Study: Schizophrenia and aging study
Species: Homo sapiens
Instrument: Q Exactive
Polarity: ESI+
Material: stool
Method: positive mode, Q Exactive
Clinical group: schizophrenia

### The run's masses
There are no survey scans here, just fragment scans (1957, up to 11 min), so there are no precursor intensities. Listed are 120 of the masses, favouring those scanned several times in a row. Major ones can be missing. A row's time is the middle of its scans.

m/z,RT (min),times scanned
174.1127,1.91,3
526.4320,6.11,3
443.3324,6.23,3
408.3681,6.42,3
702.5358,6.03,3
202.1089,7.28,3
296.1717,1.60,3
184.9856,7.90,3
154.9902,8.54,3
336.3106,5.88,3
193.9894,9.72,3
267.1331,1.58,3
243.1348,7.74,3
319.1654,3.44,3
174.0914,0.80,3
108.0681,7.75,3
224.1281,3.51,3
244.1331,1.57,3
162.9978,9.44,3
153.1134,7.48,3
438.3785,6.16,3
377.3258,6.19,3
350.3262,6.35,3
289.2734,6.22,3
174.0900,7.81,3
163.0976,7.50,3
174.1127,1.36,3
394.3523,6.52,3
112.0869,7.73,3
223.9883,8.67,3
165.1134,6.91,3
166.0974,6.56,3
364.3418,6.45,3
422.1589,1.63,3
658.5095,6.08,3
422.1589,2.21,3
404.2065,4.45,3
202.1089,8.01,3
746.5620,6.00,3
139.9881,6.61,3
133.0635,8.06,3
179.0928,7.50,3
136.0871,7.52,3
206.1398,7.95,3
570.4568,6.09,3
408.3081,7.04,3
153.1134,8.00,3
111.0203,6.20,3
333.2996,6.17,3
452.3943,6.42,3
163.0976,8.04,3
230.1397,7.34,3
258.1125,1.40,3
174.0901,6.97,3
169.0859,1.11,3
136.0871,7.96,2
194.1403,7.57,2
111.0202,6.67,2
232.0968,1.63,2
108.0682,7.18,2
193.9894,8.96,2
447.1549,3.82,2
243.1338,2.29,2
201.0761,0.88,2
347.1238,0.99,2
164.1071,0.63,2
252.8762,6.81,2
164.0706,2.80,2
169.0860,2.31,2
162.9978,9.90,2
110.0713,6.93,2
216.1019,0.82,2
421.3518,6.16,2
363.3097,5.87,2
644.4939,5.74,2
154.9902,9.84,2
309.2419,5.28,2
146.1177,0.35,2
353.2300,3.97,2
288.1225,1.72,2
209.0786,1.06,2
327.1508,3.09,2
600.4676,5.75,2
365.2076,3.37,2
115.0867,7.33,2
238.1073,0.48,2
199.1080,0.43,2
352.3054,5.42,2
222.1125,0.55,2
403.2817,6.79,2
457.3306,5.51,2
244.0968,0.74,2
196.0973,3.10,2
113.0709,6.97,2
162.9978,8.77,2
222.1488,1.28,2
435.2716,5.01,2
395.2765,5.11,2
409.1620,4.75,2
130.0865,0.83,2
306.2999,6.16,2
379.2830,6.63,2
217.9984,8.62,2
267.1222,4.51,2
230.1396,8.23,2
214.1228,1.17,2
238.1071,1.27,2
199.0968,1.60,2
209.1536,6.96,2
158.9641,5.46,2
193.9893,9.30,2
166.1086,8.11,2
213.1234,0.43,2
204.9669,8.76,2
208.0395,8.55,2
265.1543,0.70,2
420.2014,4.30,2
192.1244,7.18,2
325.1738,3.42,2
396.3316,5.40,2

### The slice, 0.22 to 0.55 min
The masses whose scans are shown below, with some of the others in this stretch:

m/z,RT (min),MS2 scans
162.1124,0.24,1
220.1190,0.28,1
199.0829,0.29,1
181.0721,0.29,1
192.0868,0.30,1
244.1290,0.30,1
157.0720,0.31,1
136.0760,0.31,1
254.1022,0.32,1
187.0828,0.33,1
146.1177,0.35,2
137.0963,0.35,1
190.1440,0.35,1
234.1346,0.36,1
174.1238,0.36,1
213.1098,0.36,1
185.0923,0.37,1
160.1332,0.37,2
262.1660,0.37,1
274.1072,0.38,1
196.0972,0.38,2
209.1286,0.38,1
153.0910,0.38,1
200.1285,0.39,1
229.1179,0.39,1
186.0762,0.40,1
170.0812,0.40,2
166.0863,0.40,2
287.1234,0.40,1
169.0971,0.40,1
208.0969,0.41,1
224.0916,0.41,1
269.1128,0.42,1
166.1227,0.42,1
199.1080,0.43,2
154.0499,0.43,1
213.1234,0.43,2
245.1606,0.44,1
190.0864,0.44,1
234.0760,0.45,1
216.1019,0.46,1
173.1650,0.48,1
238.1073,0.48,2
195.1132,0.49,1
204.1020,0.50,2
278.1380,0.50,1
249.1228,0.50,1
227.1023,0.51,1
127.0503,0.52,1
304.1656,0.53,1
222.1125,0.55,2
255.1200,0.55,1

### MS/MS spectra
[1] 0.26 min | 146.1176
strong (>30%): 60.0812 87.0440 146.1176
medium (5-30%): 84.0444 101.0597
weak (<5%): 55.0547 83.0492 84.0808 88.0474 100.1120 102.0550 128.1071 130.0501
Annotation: Ion formula C7H16NO2+; adduct and structure open.
Peak formulas, by exact mass:
- 55.0547 = C4H7+
- 60.0812 = C3H10N+
- 84.0444 = C4H6NO+
- 84.0808 = C5H10N+
- 87.0440 = C4H7O2+
- 101.0597 = C5H9O2+
- 128.1071 = C7H14NO+
- 146.1176 = C7H16NO2+ precursor

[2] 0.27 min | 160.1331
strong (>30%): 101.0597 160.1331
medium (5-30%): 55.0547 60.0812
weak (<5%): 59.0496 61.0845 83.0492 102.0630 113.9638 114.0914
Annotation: Ion formula C8H18NO2+; adduct and structure open.
Peak formulas, by exact mass:
- 55.0547 = C4H7+
- 60.0812 = C3H10N+
- 83.0492 = C5H7O+
- 101.0597 = C5H9O2+
- 114.0914 = C6H12NO+
- 160.1331 = C8H18NO2+ precursor

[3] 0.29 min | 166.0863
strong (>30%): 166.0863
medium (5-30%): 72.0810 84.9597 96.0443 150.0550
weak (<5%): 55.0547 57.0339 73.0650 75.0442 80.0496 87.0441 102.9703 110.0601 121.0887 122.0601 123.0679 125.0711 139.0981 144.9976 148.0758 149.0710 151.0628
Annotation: Likely formula C9H11NO2 ([M+H]+, ion C9H12NO2+).
Chance of each structure for C9H11NO2 [M+H]+:
- 4-(Dimethylamino)benzoic acid, CN(C)c1ccc(C(=O)O)cc1 (0.17)
- none of these (0.83)
Peak formulas, by exact mass:
- 55.0547 = C4H7+
- 57.0339 = C3H5O+
- 73.0650 = C4H9O+
- 75.0442 = C3H7O2+
- 80.0496 = C5H6N+
- 87.0441 = C4H7O2+
- 96.0443 = C5H6NO+
- 110.0601 = C6H8NO+
- 121.0887 = C8H11N+•
- 122.0601 = C7H8NO+
- 148.0758 = C9H10NO+
- 150.0550 = C8H8NO2+
- 166.0863 = C9H12NO2+ precursor

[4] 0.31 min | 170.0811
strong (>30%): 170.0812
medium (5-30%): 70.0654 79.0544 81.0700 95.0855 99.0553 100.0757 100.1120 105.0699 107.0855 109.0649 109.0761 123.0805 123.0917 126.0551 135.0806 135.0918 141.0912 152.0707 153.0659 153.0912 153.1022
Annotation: Likely formula C8H11NO3 ([M+H]+, ion C8H12NO3+).

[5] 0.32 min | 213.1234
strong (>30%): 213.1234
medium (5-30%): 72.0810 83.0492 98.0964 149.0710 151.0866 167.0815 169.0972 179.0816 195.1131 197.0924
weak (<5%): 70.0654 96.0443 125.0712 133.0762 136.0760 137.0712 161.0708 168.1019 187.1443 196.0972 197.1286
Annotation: Ion formula C10H17N2O3+; adduct and structure open.
Peak formulas, by exact mass:
- 70.0654 = C4H8N+
- 72.0810 = C4H10N+
- 83.0492 = C5H7O+
- 96.0443 = C5H6NO+
- 98.0964 = C6H12N+
- 125.0712 = C6H9N2O+
- 133.0762 = C8H9N2+
- 136.0760 = C8H10NO+
- 137.0712 = C7H9N2O+
- 149.0710 = C8H9N2O+
- 151.0866 = C8H11N2O+
- 161.0708 = C9H9N2O+
- 167.0815 = C8H11N2O2+
- 168.1019 = C9H14NO2+
- 169.0972 = C8H13N2O2+
- 179.0816 = C9H11N2O2+
- 195.1131 = C10H15N2O2+
- 196.0972 = C10H14NO3+
- 197.0924 = C9H13N2O3+
- 213.1234 = C10H17N2O3+ precursor

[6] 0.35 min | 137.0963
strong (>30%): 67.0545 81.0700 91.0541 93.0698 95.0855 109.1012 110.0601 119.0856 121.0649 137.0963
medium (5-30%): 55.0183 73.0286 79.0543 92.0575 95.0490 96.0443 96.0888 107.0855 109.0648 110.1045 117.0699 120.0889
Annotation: Ion formula C9H13O+; adduct and structure open.
Peak formulas, by exact mass:
- 55.0183 = C3H3O+
- 67.0545 = C5H7+
- 79.0543 = C6H7+
- 81.0700 = C6H9+
- 91.0541 = C7H7+
- 93.0698 = C7H9+
- 95.0490 = C6H7O+
- 95.0855 = C7H11+
- 107.0855 = C8H11+
- 109.0648 = C7H9O+
- 109.1012 = C8H13+
- 119.0856 = C9H11+
- 121.0649 = C8H9O+
- 137.0963 = C9H13O+ precursor

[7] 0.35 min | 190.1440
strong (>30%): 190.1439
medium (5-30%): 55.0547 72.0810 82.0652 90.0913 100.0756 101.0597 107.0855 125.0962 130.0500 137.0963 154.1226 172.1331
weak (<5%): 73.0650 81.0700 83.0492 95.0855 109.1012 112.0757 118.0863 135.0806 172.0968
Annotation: Likely formula C9H19NO3 ([M+H]+, ion C9H20NO3+).
Chance of each structure for C9H19NO3 [M+H]+:
- CC(O)C(C)NCCCCC(=O)O (in silico) (0.08)
- 5-(4-hydroxybutylamino)pentanoic acid, O=C(O)CCCCNCCCCO (0.07)
- none of these (0.85)
Peak formulas, by exact mass:
- 55.0547 = C4H7+
- 72.0810 = C4H10N+
- 73.0650 = C4H9O+
- 81.0700 = C6H9+
- 82.0652 = C5H8N+
- 83.0492 = C5H7O+
- 90.0913 = C4H12NO+
- 95.0855 = C7H11+
- 100.0756 = C5H10NO+
- 101.0597 = C5H9O2+
- 107.0855 = C8H11+
- 109.1012 = C8H13+
- 112.0757 = C6H10NO+
- 118.0863 = C5H12NO2+
- 125.0962 = C8H13O+
- 137.0963 = C9H13O+
- 154.1226 = C9H16NO+
- 172.1331 = C9H18NO2+
- 190.1439 = C9H20NO3+ precursor

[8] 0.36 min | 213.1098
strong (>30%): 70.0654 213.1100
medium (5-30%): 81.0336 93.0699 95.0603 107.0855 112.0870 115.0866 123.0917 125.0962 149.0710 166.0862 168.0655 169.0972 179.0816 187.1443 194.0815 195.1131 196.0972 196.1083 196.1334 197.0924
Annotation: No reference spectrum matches. No formula scored well. Low-mass fragments fit 169.0972 C8H13N2O2+, 168.0655 C8H10NO3+, 123.0917 C7H11N2+, 112.0870 C5H10N3+, 95.0603 C5H7N2+, 70.0654 C4H8N+.

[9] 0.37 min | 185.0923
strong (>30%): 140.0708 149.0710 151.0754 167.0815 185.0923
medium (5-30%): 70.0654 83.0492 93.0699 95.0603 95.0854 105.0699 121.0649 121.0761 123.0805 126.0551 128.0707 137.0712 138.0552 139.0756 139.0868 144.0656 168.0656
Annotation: Ion formula C8H13N2O3+; adduct and structure open.
Peak formulas, by exact mass:
- 70.0654 = C4H8N+
- 83.0492 = C5H7O+
- 93.0699 = C7H9+
- 95.0603 = C5H7N2+
- 95.0854 = C7H11+
- 121.0761 = C7H9N2+
- 126.0551 = C6H8NO2+
- 128.0707 = C6H10NO2+
- 137.0712 = C7H9N2O+
- 138.0552 = C7H8NO2+
- 139.0868 = C7H11N2O+
- 140.0708 = C7H10NO2+
- 144.0656 = C6H10NO3+
- 149.0710 = C8H9N2O+
- 167.0815 = C8H11N2O2+
- 168.0656 = C8H10NO3+
- 185.0923 = C8H13N2O3+ precursor

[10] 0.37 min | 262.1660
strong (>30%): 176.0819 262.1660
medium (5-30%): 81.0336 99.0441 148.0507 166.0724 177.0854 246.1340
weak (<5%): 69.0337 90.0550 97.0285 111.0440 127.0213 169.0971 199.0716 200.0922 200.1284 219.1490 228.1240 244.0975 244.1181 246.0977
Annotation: Likely formula C13H19N5O ([M+H]+, ion C13H20N5O+). This scan alone may not settle the call.
Chance of each structure for C13H19N5O [M+H]+:
- O=c1n(CCCN2CCNCC2)nc2ccccn12 (in silico) (0.13)
- none of these (0.87)
Peak formulas, by exact mass:
- 81.0336 = C5H5O+
- 148.0507 = C7H6N3O+
- 166.0724 = C6H8N5O+
- 176.0819 = C9H10N3O+
- 228.1240 = C12H14N5+
- 262.1660 = C13H20N5O+ precursor

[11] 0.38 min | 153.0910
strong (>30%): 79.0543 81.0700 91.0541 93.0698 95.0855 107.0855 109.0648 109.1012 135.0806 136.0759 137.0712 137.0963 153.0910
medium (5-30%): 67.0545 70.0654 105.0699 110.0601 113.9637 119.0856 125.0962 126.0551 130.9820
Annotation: The ion is best explained as C9H13O2+.
Peak formulas, by exact mass:
- 67.0545 = C5H7+
- 79.0543 = C6H7+
- 81.0700 = C6H9+
- 91.0541 = C7H7+
- 93.0698 = C7H9+
- 95.0855 = C7H11+
- 105.0699 = C8H9+
- 107.0855 = C8H11+
- 109.0648 = C7H9O+
- 109.1012 = C8H13+
- 125.0962 = C8H13O+
- 135.0806 = C9H11O+
- 153.0910 = C9H13O2+ precursor

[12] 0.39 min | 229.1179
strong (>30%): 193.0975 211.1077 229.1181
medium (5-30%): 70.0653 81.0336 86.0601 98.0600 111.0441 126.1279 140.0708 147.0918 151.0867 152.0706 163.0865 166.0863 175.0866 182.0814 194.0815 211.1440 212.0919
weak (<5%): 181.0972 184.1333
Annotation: Ion formula C10H17N2O4+; adduct and structure open.
Peak formulas, by exact mass:
- 70.0653 = C4H8N+
- 81.0336 = C5H5O+
- 86.0601 = C4H8NO+
- 98.0600 = C5H8NO+
- 111.0441 = C6H7O2+
- 126.1279 = C8H16N+
- 140.0708 = C7H10NO2+
- 147.0918 = C9H11N2+
- 151.0867 = C8H11N2O+
- 152.0706 = C8H10NO2+
- 163.0865 = C9H11N2O+
- 166.0863 = C9H12NO2+
- 175.0866 = C10H11N2O+
- 181.0972 = C9H13N2O2+
- 182.0814 = C9H12NO3+
- 193.0975 = C10H13N2O2+
- 194.0815 = C10H12NO3+
- 211.1077 = C10H15N2O3+
- 212.0919 = C10H14NO4+
- 229.1181 = C10H17N2O4+ precursor

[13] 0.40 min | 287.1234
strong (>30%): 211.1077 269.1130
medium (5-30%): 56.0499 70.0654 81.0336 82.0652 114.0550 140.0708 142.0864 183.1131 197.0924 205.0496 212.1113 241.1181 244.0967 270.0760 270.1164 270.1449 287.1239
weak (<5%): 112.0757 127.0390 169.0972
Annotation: Likely formula C12H18N2O6 ([M+H]+, ion C12H19N2O6+).
Peak formulas, by exact mass:
- 56.0499 = C3H6N+
- 70.0654 = C4H8N+
- 81.0336 = C5H5O+
- 82.0652 = C5H8N+
- 112.0757 = C6H10NO+
- 114.0550 = C5H8NO2+
- 127.0390 = C6H7O3+
- 140.0708 = C7H10NO2+
- 142.0864 = C7H12NO2+
- 169.0972 = C8H13N2O2+
- 183.1131 = C9H15N2O2+
- 197.0924 = C9H13N2O3+
- 205.0496 = C11H9O4+
- 211.1077 = C10H15N2O3+
- 241.1181 = C11H17N2O4+
- 269.1130 = C12H17N2O5+
- 287.1239 = C12H19N2O6+ precursor

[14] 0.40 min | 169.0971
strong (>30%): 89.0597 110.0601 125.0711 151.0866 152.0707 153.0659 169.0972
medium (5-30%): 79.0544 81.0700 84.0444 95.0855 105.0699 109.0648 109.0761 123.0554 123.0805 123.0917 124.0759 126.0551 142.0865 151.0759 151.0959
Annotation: Ion formula C8H13N2O2+; adduct and structure open.
Peak formulas, by exact mass:
- 79.0544 = C6H7+
- 81.0700 = C6H9+
- 84.0444 = C4H6NO+
- 95.0855 = C7H11+
- 109.0648 = C7H9O+
- 109.0761 = C6H9N2+
- 110.0601 = C6H8NO+
- 123.0554 = C6H7N2O+
- 123.0917 = C7H11N2+
- 124.0759 = C7H10NO+
- 125.0711 = C6H9N2O+
- 126.0551 = C6H8NO2+
- 142.0865 = C7H12NO2+
- 151.0866 = C8H11N2O+
- 152.0707 = C8H10NO2+
- 153.0659 = C7H9N2O2+
- 169.0972 = C8H13N2O2+ precursor

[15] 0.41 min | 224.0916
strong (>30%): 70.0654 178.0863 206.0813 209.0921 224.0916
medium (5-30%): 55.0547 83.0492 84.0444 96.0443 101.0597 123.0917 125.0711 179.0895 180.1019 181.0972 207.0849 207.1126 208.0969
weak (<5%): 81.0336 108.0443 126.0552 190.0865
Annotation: Likely formula C11H13NO4 ([M+H]+, ion C11H14NO4+).
Peak formulas, by exact mass:
- 55.0547 = C4H7+
- 70.0654 = C4H8N+
- 81.0336 = C5H5O+
- 83.0492 = C5H7O+
- 84.0444 = C4H6NO+
- 96.0443 = C5H6NO+
- 101.0597 = C5H9O2+
- 108.0443 = C6H6NO+
- 126.0552 = C6H8NO2+
- 178.0863 = C10H12NO2+
- 180.1019 = C10H14NO2+
- 206.0813 = C11H12NO3+
- 224.0916 = C11H14NO4+ precursor

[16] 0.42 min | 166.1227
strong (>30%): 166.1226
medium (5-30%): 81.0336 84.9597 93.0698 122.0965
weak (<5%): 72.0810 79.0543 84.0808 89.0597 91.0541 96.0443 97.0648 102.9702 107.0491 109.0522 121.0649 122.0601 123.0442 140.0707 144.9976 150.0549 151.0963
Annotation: Tentative composition C10H16NO+.
Peak formulas, by exact mass:
- 72.0810 = C4H10N+
- 79.0543 = C6H7+
- 81.0336 = C5H5O+
- 84.0808 = C5H10N+
- 91.0541 = C7H7+
- 93.0698 = C7H9+
- 96.0443 = C5H6NO+
- 97.0648 = C6H9O+
- 107.0491 = C7H7O+
- 121.0649 = C8H9O+
- 122.0601 = C7H8NO+
- 122.0965 = C8H12N+
- 166.1226 = C10H16NO+ precursor

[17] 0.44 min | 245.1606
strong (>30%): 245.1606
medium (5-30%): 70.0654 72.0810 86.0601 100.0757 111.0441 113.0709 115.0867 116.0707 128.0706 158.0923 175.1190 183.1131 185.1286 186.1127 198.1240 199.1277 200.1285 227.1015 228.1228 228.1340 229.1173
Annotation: Tentatively C4:0 N-Acyl Arginine, CCCC(=O)NC(CCCNC(=N)N)C(=O)O or a related isomer (C10H20N4O3, [M+H]+). The candidate was generated in silico.
Peak formulas, by exact mass:
- 70.0654 = C4H8N+
- 72.0810 = C4H10N+
- 86.0601 = C4H8NO+
- 100.0757 = C5H10NO+
- 111.0441 = C6H7O2+
- 113.0709 = C5H9N2O+
- 115.0867 = C5H11N2O+
- 116.0707 = C5H10NO2+
- 128.0706 = C6H10NO2+
- 158.0923 = C6H12N3O2+
- 175.1190 = C6H15N4O2+
- 183.1131 = C9H15N2O2+
- 185.1286 = C9H17N2O2+
- 186.1127 = C9H16NO3+
- 198.1240 = C9H16N3O2+
- 228.1340 = C10H18N3O3+
- 245.1606 = C10H21N4O3+ precursor

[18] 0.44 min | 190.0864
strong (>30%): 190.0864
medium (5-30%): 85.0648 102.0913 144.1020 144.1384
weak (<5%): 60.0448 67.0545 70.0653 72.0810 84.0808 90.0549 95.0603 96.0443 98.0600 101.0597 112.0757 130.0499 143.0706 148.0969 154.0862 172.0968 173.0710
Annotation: Ion formula C11H12NO2+; adduct and structure open. Another ion of the same compound would help confirm this.

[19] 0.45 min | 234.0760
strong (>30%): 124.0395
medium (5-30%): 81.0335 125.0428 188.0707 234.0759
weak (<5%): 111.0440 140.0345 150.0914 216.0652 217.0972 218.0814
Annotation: Ion formula C12H12NO4+; adduct and structure open.
Peak formulas, by exact mass:
- 81.0335 = C5H5O+
- 111.0440 = C6H7O2+
- 124.0395 = C6H6NO2+
- 188.0707 = C11H10NO2+
- 216.0652 = C12H10NO3+
- 234.0759 = C12H12NO4+ precursor

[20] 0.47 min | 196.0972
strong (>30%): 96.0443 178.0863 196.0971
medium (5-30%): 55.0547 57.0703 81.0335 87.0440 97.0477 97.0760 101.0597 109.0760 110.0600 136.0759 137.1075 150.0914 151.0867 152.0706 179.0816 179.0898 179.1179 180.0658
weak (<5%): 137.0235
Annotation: Ion formula C10H14NO3+; adduct and structure open.
Peak formulas, by exact mass:
- 55.0547 = C4H7+
- 57.0703 = C4H9+
- 81.0335 = C5H5O+
- 87.0440 = C4H7O2+
- 96.0443 = C5H6NO+
- 101.0597 = C5H9O2+
- 110.0600 = C6H8NO+
- 136.0759 = C8H10NO+
- 137.0235 = C7H5O3+
- 150.0914 = C9H12NO+
- 152.0706 = C8H10NO2+
- 178.0863 = C10H12NO2+
- 180.0658 = C9H10NO3+
- 196.0971 = C10H14NO3+ precursor

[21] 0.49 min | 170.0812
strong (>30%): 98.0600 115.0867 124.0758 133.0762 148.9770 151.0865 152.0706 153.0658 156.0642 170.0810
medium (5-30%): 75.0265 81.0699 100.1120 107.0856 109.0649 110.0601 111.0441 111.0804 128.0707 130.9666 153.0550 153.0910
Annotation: Ion formula C8H12NO3+; adduct and structure open. Possibly formed in the source.
Peak formulas, by exact mass:
- 81.0699 = C6H9+
- 98.0600 = C5H8NO+
- 109.0649 = C7H9O+
- 110.0601 = C6H8NO+
- 111.0441 = C6H7O2+
- 111.0804 = C7H11O+
- 124.0758 = C7H10NO+
- 128.0707 = C6H10NO2+
- 152.0706 = C8H10NO2+
- 153.0550 = C8H9O3+
- 170.0810 = C8H12NO3+ precursor

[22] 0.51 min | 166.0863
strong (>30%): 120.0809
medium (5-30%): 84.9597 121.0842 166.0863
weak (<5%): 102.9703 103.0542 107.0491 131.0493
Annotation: Ion formula C9H12NO2+; adduct and structure open.
Peak formulas, by exact mass:
- 120.0809 = C8H10N+
- 166.0863 = C9H12NO2+ precursor

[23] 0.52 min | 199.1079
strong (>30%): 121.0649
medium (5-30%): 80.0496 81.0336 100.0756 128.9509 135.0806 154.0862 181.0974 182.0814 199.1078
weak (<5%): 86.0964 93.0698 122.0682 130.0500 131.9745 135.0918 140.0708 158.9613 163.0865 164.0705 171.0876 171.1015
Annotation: Ion formula C9H15N2O3+; adduct and structure open.
Chance of each structure for C9H11NO3 [M+NH4]+:
- Tyrosine, NC(Cc1ccc(O)cc1)C(=O)O (0.16)
- none of these (0.84)
Peak formulas, by exact mass:
- 80.0496 = C5H6N+
- 81.0336 = C5H5O+
- 93.0698 = C7H9+
- 100.0756 = C5H10NO+
- 121.0649 = C8H9O+
- 130.0500 = C5H8NO3+
- 154.0862 = C8H12NO2+
- 163.0865 = C9H11N2O+
- 164.0705 = C9H10NO2+
- 181.0974 = C9H13N2O2+
- 182.0814 = C9H12NO3+
- 199.1078 = C9H15N2O3+ precursor

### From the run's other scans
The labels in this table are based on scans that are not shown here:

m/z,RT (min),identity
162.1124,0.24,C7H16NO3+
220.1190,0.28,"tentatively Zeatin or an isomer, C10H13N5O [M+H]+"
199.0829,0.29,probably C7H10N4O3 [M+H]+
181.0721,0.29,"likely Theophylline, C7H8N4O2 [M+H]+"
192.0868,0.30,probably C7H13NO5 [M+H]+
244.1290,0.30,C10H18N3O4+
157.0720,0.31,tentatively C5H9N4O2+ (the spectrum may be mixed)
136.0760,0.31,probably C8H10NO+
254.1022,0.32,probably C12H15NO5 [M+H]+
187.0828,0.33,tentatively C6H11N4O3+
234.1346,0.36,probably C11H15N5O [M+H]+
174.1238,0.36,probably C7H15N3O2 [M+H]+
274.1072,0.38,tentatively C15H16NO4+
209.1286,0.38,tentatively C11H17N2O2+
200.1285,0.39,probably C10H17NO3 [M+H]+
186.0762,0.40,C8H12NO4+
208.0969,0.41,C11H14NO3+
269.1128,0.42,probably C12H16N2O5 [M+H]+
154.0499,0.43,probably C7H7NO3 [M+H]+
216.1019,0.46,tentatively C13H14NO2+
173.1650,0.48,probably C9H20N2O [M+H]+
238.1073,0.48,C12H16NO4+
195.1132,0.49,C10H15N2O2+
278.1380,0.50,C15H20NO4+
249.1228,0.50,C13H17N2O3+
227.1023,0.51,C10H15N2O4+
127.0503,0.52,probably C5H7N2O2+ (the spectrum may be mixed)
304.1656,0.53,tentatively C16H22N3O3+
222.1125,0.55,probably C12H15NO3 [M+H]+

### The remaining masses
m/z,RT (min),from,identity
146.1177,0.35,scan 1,C7H16NO2+
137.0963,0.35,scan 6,C9H13O+
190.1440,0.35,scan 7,probably C9H19NO3 [M+H]+
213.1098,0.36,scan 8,unknown
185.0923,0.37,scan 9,C8H13N2O3+
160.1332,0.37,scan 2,C8H18NO2+
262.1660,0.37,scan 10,probably C13H19N5O [M+H]+
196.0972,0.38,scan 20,C10H14NO3+
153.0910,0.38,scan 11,C9H13O2+
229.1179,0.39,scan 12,C10H17N2O4+
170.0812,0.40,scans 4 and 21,probably C8H11NO3 [M+H]+
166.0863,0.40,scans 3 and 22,probably C9H11NO2 [M+H]+
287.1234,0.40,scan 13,probably C12H18N2O6 [M+H]+
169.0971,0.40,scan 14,C8H13N2O2+
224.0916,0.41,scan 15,probably C11H13NO4 [M+H]+
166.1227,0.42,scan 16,tentatively C10H16NO+
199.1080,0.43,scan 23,C9H15N2O3+
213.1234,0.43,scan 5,C10H17N2O3+
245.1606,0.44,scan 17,"tentatively C4:0 N-Acyl Arginine or an isomer, C10H20N4O3 [M+H]+"
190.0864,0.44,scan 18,probably C11H12NO2+
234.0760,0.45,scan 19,C12H12NO4+
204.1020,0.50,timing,probably [M+H-H2O]+ of the molecule that gives 222.1125 (C12H15NO3)
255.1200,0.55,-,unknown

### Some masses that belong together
- At 0.55 min, 2 masses probably come from one molecule, C12H15NO3: 222.1125 [M+H]+ and 204.1020 [M+H-H2O]+.